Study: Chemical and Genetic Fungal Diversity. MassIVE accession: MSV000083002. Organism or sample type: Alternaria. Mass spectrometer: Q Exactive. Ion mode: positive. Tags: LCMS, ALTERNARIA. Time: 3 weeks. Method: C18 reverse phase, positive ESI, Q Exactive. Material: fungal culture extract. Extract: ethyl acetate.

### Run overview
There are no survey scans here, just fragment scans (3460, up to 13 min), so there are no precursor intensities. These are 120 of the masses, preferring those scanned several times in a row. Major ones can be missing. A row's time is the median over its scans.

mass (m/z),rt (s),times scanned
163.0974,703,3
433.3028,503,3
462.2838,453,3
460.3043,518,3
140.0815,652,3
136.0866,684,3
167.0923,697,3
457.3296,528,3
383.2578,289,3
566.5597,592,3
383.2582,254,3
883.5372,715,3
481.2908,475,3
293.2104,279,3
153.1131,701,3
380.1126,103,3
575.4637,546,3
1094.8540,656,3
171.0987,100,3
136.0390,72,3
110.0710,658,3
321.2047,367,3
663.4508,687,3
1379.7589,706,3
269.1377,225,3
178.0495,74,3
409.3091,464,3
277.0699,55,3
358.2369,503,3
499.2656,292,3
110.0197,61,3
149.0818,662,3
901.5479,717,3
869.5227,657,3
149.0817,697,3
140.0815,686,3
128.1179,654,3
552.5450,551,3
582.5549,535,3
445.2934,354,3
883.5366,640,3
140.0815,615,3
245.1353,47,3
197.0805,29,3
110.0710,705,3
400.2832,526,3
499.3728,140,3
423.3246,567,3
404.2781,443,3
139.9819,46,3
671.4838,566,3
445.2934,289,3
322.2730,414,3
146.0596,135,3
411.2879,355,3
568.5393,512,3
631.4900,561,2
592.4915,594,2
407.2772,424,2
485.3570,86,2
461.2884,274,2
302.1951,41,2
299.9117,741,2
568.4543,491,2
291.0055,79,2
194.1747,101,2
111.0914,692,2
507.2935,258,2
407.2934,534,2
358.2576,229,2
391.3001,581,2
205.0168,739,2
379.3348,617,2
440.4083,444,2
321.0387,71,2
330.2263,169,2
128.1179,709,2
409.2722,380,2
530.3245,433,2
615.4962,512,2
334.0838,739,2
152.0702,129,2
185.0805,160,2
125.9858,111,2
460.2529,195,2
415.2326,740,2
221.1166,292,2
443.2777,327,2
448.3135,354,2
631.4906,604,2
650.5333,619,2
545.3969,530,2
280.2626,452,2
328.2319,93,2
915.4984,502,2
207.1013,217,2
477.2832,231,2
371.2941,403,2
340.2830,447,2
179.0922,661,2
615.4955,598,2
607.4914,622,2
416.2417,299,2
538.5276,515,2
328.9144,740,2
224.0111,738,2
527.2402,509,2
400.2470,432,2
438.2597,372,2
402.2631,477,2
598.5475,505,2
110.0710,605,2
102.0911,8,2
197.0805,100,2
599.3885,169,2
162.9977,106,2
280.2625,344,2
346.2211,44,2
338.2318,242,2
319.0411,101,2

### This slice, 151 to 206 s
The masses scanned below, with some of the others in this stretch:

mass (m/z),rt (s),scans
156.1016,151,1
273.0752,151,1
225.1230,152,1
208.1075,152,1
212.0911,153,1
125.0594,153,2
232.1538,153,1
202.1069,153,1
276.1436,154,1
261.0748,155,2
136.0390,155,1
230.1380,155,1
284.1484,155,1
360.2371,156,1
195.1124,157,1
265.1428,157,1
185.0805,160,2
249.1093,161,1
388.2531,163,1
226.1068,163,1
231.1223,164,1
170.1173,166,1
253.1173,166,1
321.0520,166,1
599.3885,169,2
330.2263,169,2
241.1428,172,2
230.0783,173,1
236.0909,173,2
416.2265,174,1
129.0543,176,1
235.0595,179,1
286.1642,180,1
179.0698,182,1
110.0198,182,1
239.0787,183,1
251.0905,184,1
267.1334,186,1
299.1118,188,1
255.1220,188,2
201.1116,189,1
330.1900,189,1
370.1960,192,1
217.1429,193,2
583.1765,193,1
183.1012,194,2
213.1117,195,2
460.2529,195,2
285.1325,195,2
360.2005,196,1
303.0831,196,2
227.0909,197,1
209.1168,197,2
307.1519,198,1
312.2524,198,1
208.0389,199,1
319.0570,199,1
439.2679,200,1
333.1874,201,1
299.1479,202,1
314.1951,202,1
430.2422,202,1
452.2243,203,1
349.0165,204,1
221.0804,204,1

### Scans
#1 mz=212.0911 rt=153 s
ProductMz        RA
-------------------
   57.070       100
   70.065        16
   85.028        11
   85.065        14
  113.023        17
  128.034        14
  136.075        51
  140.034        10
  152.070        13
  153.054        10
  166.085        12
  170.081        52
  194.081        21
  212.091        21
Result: Composition C10H14NO4+; not identified further.
Peaks:
  212.091: precursor
  194.081: C10H12NO3+ (loss of H2O)
  170.081: C8H12NO3+ (loss of C2H2O)
  166.085: C9H12NO2+ (loss of CH2O2)
  153.054: C8H9O3+ (loss of C2H5NO)
  152.070: C8H10NO2+ (loss of C2H4O2)
  140.034: C6H6NO3+ (loss of C4H8O)
  136.075: C8H10NO+ (loss of C2H4O3)
  128.034: C5H6NO3+ (loss of C5H8O)
  113.023: C5H5O3+ (loss of C5H9NO)
  85.065: C5H9O+
  85.028: C4H5O2+
  70.065: C4H8N+
  57.070: C4H9+

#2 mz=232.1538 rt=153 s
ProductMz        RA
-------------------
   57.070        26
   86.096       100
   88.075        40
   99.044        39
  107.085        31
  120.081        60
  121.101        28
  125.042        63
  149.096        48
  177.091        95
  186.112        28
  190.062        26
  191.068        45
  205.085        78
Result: Composition C11H22NO4+; not identified further.
Peaks:
  186.112: C9H16NO3+ (loss of C2H6O)
  149.096: C10H13O+
  107.085: C8H11+
  99.044: C5H7O2+
  57.070: C4H9+

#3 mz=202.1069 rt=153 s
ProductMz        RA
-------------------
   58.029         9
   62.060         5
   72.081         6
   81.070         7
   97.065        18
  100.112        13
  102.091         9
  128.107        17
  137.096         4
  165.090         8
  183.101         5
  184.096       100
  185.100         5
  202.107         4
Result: Composition C9H16NO4+; not identified further.
Peaks:
  202.107: precursor
  184.096: C9H14NO3+ (loss of H2O)
  128.107: C7H14NO+ (loss of C2H2O3)
  102.091: C5H12NO+
  100.112: C6H14N+
  97.065: C6H9O+
  81.070: C6H9+
  72.081: C4H10N+
  62.060: C2H8NO+
  58.029: C2H4NO+

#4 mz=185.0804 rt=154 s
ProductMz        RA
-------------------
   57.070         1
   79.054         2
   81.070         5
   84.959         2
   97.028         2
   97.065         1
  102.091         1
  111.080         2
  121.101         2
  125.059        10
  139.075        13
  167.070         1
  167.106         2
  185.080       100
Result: Composition C9H13O4+; not identified further.
Peaks:
  185.080: precursor
  167.070: C9H11O3+ (loss of H2O)
  139.075: C8H11O2+ (loss of CH2O2)
  125.059: C7H9O2+ (loss of C2H4O2)
  111.080: C7H11O+ (loss of C2H2O3)
  97.065: C6H9O+ (loss of C3H4O3)
  97.028: C5H5O2+ (loss of C4H8O2)
  81.070: C6H9+
  79.054: C6H7+
  57.070: C4H9+

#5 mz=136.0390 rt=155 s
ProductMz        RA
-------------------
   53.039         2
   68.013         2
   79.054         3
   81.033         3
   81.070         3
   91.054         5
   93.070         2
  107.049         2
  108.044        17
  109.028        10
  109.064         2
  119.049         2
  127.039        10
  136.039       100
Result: Composition C7H6NO2+; not identified further.
Peaks:
  136.039: precursor
  109.028: C6H5O2+ (loss of HCN)
  108.044: C6H6NO+ (loss of CO)
  81.033: C5H5O+ (loss of C2HNO)
  68.013: C3H2NO+ (loss of C4H4O)
  53.039: C4H5+ (loss of C3HNO2)

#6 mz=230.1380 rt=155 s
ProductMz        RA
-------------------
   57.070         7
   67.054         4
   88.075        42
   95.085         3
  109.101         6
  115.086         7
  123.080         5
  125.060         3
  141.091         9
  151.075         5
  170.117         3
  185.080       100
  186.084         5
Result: Composition C11H20NO4+; not identified further.
Peaks:
  185.080: C9H13O4+ (loss of C2H7N)
  151.075: C9H11O2+
  141.091: C8H13O2+ (loss of C3H7NO2)
  123.080: C8H11O+
  109.101: C8H13+
  57.070: C4H9+

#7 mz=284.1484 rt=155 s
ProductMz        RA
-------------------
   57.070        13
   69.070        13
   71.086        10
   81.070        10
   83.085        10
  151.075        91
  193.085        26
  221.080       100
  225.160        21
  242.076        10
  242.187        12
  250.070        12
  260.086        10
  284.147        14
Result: C14H22NO5+; most likely C14H18O5 as [M+NH4]+. No structure assigned.
Peaks:
  284.147: precursor
  221.080: C12H13O4+
  193.085: C11H13O3+ (loss of C3H9NO2)
  151.075: C9H11O2+
  83.085: C6H11+
  81.070: C6H9+
  71.086: C5H11+
  69.070: C5H9+
  57.070: C4H9+

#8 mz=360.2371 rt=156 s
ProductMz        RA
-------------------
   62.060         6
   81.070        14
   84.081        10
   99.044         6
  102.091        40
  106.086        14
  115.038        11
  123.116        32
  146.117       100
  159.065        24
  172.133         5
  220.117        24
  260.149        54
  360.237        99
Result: C18H34NO6+; most likely C18H33NO6 as [M+H]+. No structure assigned. Class: Fatty Acyls.
Possible structures for C18H33NO6 [M+H]+ (probability):
  13% COC(=O)CCC(=O)OCCOCCN1C(C)(C)CC(O)CC1(C)C (in silico)
  7% COC(=O)CCC(=O)OC1CC(C)(C)N(OCC(C)(C)O)C(C)(C)C1
  80% other
Peaks:
  360.237: precursor
  260.149: C12H22NO5+
  220.117: C9H18NO5+
  172.133: C9H18NO2+
  159.065: C7H11O4+
  146.117: C7H16NO2+
  123.116: C9H15+
  115.038: C5H7O3+
  106.086: C4H12NO2+
  102.091: C5H12NO+
  99.044: C5H7O2+
  84.081: C5H10N+
  81.070: C6H9+
  62.060: C2H8NO+

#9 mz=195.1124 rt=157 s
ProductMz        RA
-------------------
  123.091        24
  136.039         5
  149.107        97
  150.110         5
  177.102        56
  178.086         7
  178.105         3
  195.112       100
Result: Composition C10H15N2O2+; not identified further.
Possible structures for C10H14N2O2 [M+H]+ (probability):
  11% 3-ethyl-4-(1H-imidazol-5-ylmethyl)oxolan-2-one, CCC1C(=O)OCC1Cc1cnc[nH]1
  7% Laccarin, CC(O)=C1C(O)=NC2C1=NCCC2C
  4% 3-(4,5,6,7-tetrahydro-1H-benzimidazol-2-yl)propanoic acid, O=C(O)CCc1nc2c([nH]1)CCCC2
  78% other
Peaks:
  195.112: precursor
  178.086: C10H12NO2+ (loss of NH3)
  177.102: C10H13N2O+ (loss of H2O)
  149.107: C9H13N2+ (loss of CH2O2)
  136.039: C7H6NO2+ (loss of C3H9N)
  123.091: C7H11N2+ (loss of C3H4O2)

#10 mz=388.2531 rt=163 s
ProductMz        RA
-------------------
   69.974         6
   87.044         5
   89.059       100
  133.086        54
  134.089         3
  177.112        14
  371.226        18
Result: C16H34O9, seen as [M+NH4]+; assigned to Octaethylene glycol, OCCOCCOCCOCCOCCOCCOCCOCCO. Class: Organooxygen compounds.
Possible structures for C16H34O9 [M+NH4]+ (probability):
  90% Octaethylene glycol, OCCOCCOCCOCCOCCOCCOCCOCCO
  10% other
Peaks:
  371.226: C16H35O9+ (loss of NH3)
  177.112: C8H17O4+
  133.086: C6H13O3+
  89.059: C4H9O2+
  87.044: C4H7O2+

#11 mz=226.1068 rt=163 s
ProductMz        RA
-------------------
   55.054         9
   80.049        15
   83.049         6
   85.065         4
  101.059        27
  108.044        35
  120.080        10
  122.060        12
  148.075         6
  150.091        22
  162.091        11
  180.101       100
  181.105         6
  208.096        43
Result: C11H16NO4+; most likely C11H15NO4 as [M+H]+. No structure assigned.
Possible structures for C11H15NO4 [M+H]+ (probability):
  11% 5-[2-formyl-5-(hydroxymethyl)pyrrol-1-yl]pentanoic acid, O=Cc1ccc(CO)n1CCCCC(=O)O (in silico)
  89% other
Peaks:
  208.096: C11H14NO3+ (loss of H2O)
  180.101: C10H14NO2+ (loss of CH2O2)
  162.091: C10H12NO+ (loss of CH2O2 + H2O)
  150.091: C9H12NO+ (loss of C2H4O3)
  148.075: C9H10NO+ (loss of C2H6O3)
  122.060: C7H8NO+
  120.080: C8H10N+
  108.044: C6H6NO+
  101.059: C5H9O2+
  85.065: C5H9O+
  83.049: C5H7O+
  80.049: C5H6N+
  55.054: C4H7+

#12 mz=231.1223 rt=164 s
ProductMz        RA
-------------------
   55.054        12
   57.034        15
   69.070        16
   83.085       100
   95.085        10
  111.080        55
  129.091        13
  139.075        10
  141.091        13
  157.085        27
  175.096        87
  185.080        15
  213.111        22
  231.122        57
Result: Composition C11H19O5+; not identified further.
Possible structures for C11H18O5 [M+H]+ (probability):
  24% 8-(oxiran-2-ylmethoxy)-8-oxooctanoic acid, O=C(O)CCCCCCC(=O)OCC1CO1
  3% O=C1CCCCCCC(=O)OC(CO)CO1 (in silico)
  73% other
Peaks:
  231.122: precursor
  213.111: C11H17O4+ (loss of H2O)
  185.080: C9H13O4+ (loss of C2H6O)
  175.096: C8H15O4+ (loss of C3H4O)
  157.085: C8H13O3+ (loss of C3H6O2)
  141.091: C8H13O2+ (loss of C3H6O3)
  139.075: C8H11O2+ (loss of C3H8O3)
  129.091: C7H13O2+
  111.080: C7H11O+
  95.085: C7H11+
  83.085: C6H11+
  69.070: C5H9+
  57.034: C3H5O+
  55.054: C4H7+

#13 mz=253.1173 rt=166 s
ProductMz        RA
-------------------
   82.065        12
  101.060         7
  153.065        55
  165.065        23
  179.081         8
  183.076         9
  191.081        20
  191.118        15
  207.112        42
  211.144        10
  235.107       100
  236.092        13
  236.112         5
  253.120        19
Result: Composition C12H17N2O4+; not identified further.
Peaks:
  253.120: precursor
  235.107: C12H15N2O3+ (loss of H2O)
  207.112: C11H15N2O2+ (loss of CH2O2)
  191.118: C11H15N2O+ (loss of CH2O3)
  191.081: C10H11N2O2+ (loss of C2H6O2)
  183.076: C8H11N2O3+ (loss of C4H6O)
  179.081: C9H11N2O2+ (loss of C3H6O2)
  165.065: C8H9N2O2+ (loss of C4H8O2)
  153.065: C7H9N2O2+
  101.060: C5H9O2+
  82.065: C5H8N+

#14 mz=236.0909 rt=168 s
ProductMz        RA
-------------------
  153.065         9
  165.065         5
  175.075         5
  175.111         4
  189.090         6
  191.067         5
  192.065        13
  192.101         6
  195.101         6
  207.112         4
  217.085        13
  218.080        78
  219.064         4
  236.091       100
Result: Composition C12H14NO4+; not identified further.
Peaks:
  236.091: precursor
  219.064: C12H11O4+ (loss of NH3)
  218.080: C12H12NO3+ (loss of H2O)
  192.101: C11H14NO2+ (loss of CO2)
  192.065: C10H10NO3+ (loss of C2H4O)
  175.075: C11H11O2+ (loss of CH3NO2)

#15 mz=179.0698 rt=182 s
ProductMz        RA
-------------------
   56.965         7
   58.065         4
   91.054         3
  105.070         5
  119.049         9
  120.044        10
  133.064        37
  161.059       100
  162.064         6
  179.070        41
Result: Level 3: related to the [M+H]+ ion of 1-acetyl-2,4-dimethoxybenzene, COc1ccc(C(C)=O)c(OC)c1, with -H2 (-2.0157 Da). Formula C10H10O3, [M+H]+. Probably two fewer hydrogens (one more ring or double bond); the site is not known. The formula is firmer than the structure.
Peaks:
  179.070: precursor
  161.059: C10H9O2+ (loss of H2O)
  133.064: C9H9O+ (loss of CH2O2)
  119.049: C8H7O+ (loss of C2H4O2)
  105.070: C8H9+ (loss of C2H2O3)

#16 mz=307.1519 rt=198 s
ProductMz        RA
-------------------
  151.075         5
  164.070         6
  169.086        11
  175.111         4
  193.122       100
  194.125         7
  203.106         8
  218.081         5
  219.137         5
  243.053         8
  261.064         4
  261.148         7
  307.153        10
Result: Candidate ion formulas, none certain: C17H23O5+ 0.50.

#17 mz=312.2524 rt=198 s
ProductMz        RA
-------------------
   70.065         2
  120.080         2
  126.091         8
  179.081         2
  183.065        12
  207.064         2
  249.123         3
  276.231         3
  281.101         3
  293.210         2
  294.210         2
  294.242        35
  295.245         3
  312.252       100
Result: C18H34NO3+; most likely C18H33NO3 as [M+H]+. No structure assigned.
Peaks:
  312.252: precursor
  294.242: C18H32NO2+ (loss of H2O)
  276.231: C18H30NO+ (loss of 2 H2O)
  126.091: C7H12NO+
  120.080: C8H10N+
  70.065: C4H8N+

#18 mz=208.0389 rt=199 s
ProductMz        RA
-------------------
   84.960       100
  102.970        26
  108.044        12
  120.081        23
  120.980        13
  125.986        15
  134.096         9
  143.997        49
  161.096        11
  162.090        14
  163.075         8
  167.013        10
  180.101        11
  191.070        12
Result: Not annotated.

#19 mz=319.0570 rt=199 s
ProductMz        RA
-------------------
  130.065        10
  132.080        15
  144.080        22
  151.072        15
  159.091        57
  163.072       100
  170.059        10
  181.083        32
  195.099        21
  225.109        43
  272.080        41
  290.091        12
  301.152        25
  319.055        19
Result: Fragments with one fitting formula: 159.091 C10H11N2+, 144.080 C10H10N+, 132.080 C9H10N+, 130.065 C9H8N+. Commonly read as 159.091 (tryptophan immonium), though other structures fit.

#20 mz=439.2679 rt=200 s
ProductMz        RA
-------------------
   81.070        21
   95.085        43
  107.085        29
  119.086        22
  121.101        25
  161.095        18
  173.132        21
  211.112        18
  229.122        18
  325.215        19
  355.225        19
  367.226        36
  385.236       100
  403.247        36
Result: C24H39O7+; most likely C24H38O7 as [M+H]+. No structure assigned.
Peaks:
  403.247: C24H35O5+ (loss of 2 H2O)
  385.236: C24H33O4+ (loss of 3 H2O)
  367.226: C24H31O3+
  355.225: C23H31O3+
  325.215: C22H29O2+
  229.122: C15H17O2+
  211.112: C15H15O+
  173.132: C13H17+
  161.095: C11H13O+
  119.086: C9H11+
  107.085: C8H11+
  95.085: C7H11+
  81.070: C6H9+

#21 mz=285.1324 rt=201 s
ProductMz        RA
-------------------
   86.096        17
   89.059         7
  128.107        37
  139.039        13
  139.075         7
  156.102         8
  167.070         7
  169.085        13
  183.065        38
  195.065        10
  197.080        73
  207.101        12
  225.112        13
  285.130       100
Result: Neutral losses: C2H4O2 to 225.112. Fragments with one fitting formula: 167.070 C9H11O3+, 156.102 C8H14NO2+, 139.039 C7H7O3+, 128.107 C7H14NO+, 89.059 C4H9O2+, 86.096 C5H12N+. Commonly read as 86.096 (leucine or isoleucine immonium), though other structures fit.

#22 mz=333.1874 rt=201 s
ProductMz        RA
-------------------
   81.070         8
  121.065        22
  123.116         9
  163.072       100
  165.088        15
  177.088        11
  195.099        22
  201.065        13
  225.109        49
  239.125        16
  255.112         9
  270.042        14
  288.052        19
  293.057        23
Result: Tentatively COCNc1nc(N(CO)COC)nc(N(COC)COC)n1 or a related isomer (C12H24N6O5, [M+H]+).
Possible structures for C12H24N6O5 [M+H]+ (probability):
  7% COCNc1nc(N(CO)COC)nc(N(COC)COC)n1
  6% COCN(COC)c1nc(NCO)nc(N(COC)COC)n1
  87% other
Peaks:
  239.125: C9H15N6O2+
  177.088: C7H9N6+
  165.088: C6H9N6+
  163.072: C6H7N6+
  121.065: C8H9O+
  81.070: C6H9+

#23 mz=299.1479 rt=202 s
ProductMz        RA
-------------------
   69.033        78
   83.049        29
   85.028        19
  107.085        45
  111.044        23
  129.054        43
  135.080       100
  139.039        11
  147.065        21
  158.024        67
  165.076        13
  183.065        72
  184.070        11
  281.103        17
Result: C15H23O6+; most likely C15H22O6 as [M+H]+. No structure assigned.
Possible structures for C15H22O6 [M+H]+ (probability):
  20% Cc1ccc(C2OC(CO)C(O)C(C(O)CO)O2)cc1C
  5% Cc1ccc(C2OCC(O)C(C(O)C(O)CO)O2)cc1C
  75% other
Peaks:
  183.065: C9H11O4+
  165.076: C6H13O5+
  147.065: C6H11O4+
  139.039: C7H7O3+
  135.080: C9H11O+
  129.054: C6H9O3+
  111.044: C6H7O2+
  107.085: C8H11+
  85.028: C4H5O2+
  83.049: C5H7O+
  69.033: C4H5O+

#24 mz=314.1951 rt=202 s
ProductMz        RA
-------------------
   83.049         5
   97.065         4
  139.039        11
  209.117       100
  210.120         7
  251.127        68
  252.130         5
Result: C16H28NO5+; most likely C16H24O5 as [M+NH4]+. No structure assigned.
Peaks:
  251.127: C14H19O4+
  209.117: C12H17O3+
  139.039: C7H7O3+
  97.065: C6H9O+
  83.049: C5H7O+

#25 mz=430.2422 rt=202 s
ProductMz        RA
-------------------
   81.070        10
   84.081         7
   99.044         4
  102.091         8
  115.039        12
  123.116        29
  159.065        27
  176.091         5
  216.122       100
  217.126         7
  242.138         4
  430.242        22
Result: [M+H]+ of C21H35NO8, probably COC(=O)CCC(=O)OCCN1C(C)(C)CC(OC(=O)CCC(=O)OC)CC1(C)C. Class: Carboxylic acids and derivatives.
Possible structures for C21H35NO8 [M+H]+ (probability):
  78% COC(=O)CCC(=O)OCCN1C(C)(C)CC(OC(=O)CCC(=O)OC)CC1(C)C
  22% other
Peaks:
  430.242: precursor
  242.138: C12H20NO4+
  216.122: C10H18NO4+
  176.091: C7H14NO4+
  159.065: C7H11O4+
  123.116: C9H15+
  115.039: C5H7O3+
  102.091: C5H12NO+
  99.044: C5H7O2+
  84.081: C5H10N+ tetrahydropyridinium (piperidine type)
  81.070: C6H9+

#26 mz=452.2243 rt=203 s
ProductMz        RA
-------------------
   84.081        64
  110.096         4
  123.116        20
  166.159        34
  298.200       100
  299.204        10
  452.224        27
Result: Elutes with scan 25, and the two masses fit one molecule, C21H35NO8, as [M+H]+ there and [M+Na]+ here. [M+Na]+ of C21H35NO8; best candidate, uncertain: COC(=O)CCC(=O)OCCN1C(C)(C)CC(OC(=O)CCC(=O)OC)CC1(C)C.
Possible structures for C21H35NO8 [M+Na]+ (probability):
  52% COC(=O)CCC(=O)OCCN1C(C)(C)CC(OC(=O)CCC(=O)OC)CC1(C)C
  48% other
Peaks:
  452.224: precursor
  298.200: C16H28NO4+
  166.159: C11H20N+
  123.116: C9H15+
  110.096: C7H12N+
  84.081: C5H10N+

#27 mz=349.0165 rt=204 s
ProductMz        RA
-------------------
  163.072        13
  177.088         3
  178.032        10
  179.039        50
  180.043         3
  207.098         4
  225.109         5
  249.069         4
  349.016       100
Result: Tentative composition C17H11ClN2NaOS+. A better scan would help confirm this.
Possible structures for C17H11ClN2OS [M+Na]+ (probability):
  24% N#CC(=C(O)C(Cl)c1ccccc1)c1nc2ccccc2s1
  5% N#CC(C(=O)C(Cl)c1ccccc1)c1nc2ccccc2s1
  71% other
Peaks:
  349.016: precursor
  179.039: C9H9NOS+•
  178.032: C9H8NOS+

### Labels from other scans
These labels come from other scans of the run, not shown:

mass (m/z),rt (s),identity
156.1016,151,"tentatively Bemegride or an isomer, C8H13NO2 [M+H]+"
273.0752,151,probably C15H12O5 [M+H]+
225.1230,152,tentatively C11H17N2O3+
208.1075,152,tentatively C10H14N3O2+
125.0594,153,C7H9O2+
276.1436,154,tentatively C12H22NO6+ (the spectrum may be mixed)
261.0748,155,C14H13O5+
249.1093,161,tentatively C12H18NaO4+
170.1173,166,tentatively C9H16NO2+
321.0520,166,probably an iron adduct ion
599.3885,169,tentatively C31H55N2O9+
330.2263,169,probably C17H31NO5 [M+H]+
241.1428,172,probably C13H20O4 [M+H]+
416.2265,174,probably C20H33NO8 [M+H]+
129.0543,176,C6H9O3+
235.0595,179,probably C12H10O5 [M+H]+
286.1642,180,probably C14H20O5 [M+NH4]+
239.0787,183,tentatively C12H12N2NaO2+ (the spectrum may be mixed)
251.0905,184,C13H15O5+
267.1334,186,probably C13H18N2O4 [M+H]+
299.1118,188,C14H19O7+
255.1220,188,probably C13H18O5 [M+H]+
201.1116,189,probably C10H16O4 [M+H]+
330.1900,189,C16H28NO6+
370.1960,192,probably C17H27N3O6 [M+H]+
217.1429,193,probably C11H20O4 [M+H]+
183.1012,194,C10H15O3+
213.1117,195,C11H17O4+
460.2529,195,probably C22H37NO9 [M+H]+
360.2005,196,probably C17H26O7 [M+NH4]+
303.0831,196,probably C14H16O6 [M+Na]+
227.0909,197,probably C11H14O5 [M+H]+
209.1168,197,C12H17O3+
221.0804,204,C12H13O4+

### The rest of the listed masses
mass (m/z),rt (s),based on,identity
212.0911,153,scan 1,C10H14NO4+
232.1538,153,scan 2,C11H22NO4+
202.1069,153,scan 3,C9H16NO4+
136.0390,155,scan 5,C7H6NO2+
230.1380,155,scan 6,C11H20NO4+
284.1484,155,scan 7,probably C14H18O5 [M+NH4]+
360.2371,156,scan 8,probably C18H33NO6 [M+H]+
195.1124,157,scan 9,C10H15N2O2+
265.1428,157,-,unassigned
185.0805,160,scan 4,C9H13O4+
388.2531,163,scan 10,"Octaethylene glycol, C16H34O9 [M+NH4]+, usually a lab contaminant"
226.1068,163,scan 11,probably C11H15NO4 [M+H]+
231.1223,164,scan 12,C11H19O5+
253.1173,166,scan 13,C12H17N2O4+
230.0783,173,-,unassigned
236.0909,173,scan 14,C12H14NO4+
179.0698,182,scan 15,probably C10H10O3 [M+H]+
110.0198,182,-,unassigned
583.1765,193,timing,probably [2M+Na]+ of the molecule that gives 303.0831 (C14H16O6)
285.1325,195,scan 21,unassigned
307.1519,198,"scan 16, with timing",probably [M+H-2H2O]+ of the molecule that gives 360.2005 (C17H26O7)
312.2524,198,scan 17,probably C18H33NO3 [M+H]+
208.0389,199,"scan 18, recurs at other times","unassigned (perhaps background, or a peak's tail)"
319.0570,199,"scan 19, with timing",probably [M+K]+ of the molecule that gives 303.0831 (C14H16O6)
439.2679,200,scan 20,probably C24H38O7 [M+H]+
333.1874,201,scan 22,"tentatively COCNc1nc(N(CO)COC)nc(N(COC)COC)n1 or an isomer, C12H24N6O5 [M+H]+, usually a lab contaminant"
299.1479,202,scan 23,probably C15H22O6 [M+H]+
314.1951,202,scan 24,probably C16H24O5 [M+NH4]+
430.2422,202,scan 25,"likely COC(=O)CCC(=O)OCCN1C(C)(C)CC(OC(=O)CCC(=O)OC)CC1(C)C, C21H35NO8 [M+H]+, usually a lab contaminant"
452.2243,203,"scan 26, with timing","probably [M+Na]+ of the molecule that gives 430.2422 (C21H35NO8), usually a lab contaminant"
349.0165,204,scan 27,tentatively C17H11ClN2NaOS+

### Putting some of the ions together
- At 196 s, 2 masses probably come from one molecule, C17H26O7: 360.2005 [M+NH4]+ and 307.1519 [M+H-2H2O]+.
- At 196 s, 3 masses probably come from one molecule, C14H16O6: 303.0831 [M+Na]+, 319.0570 [M+K]+ and 583.1765 [2M+Na]+.
- At 202 s, 2 masses probably come from one molecule, likely COC(=O)CCC(=O)OCCN1C(C)(C)CC(OC(=O)CCC(=O)OC)CC1(C)C (C21H35NO8), usually a lab contaminant: 430.2422 [M+H]+ and 452.2243 [M+Na]+.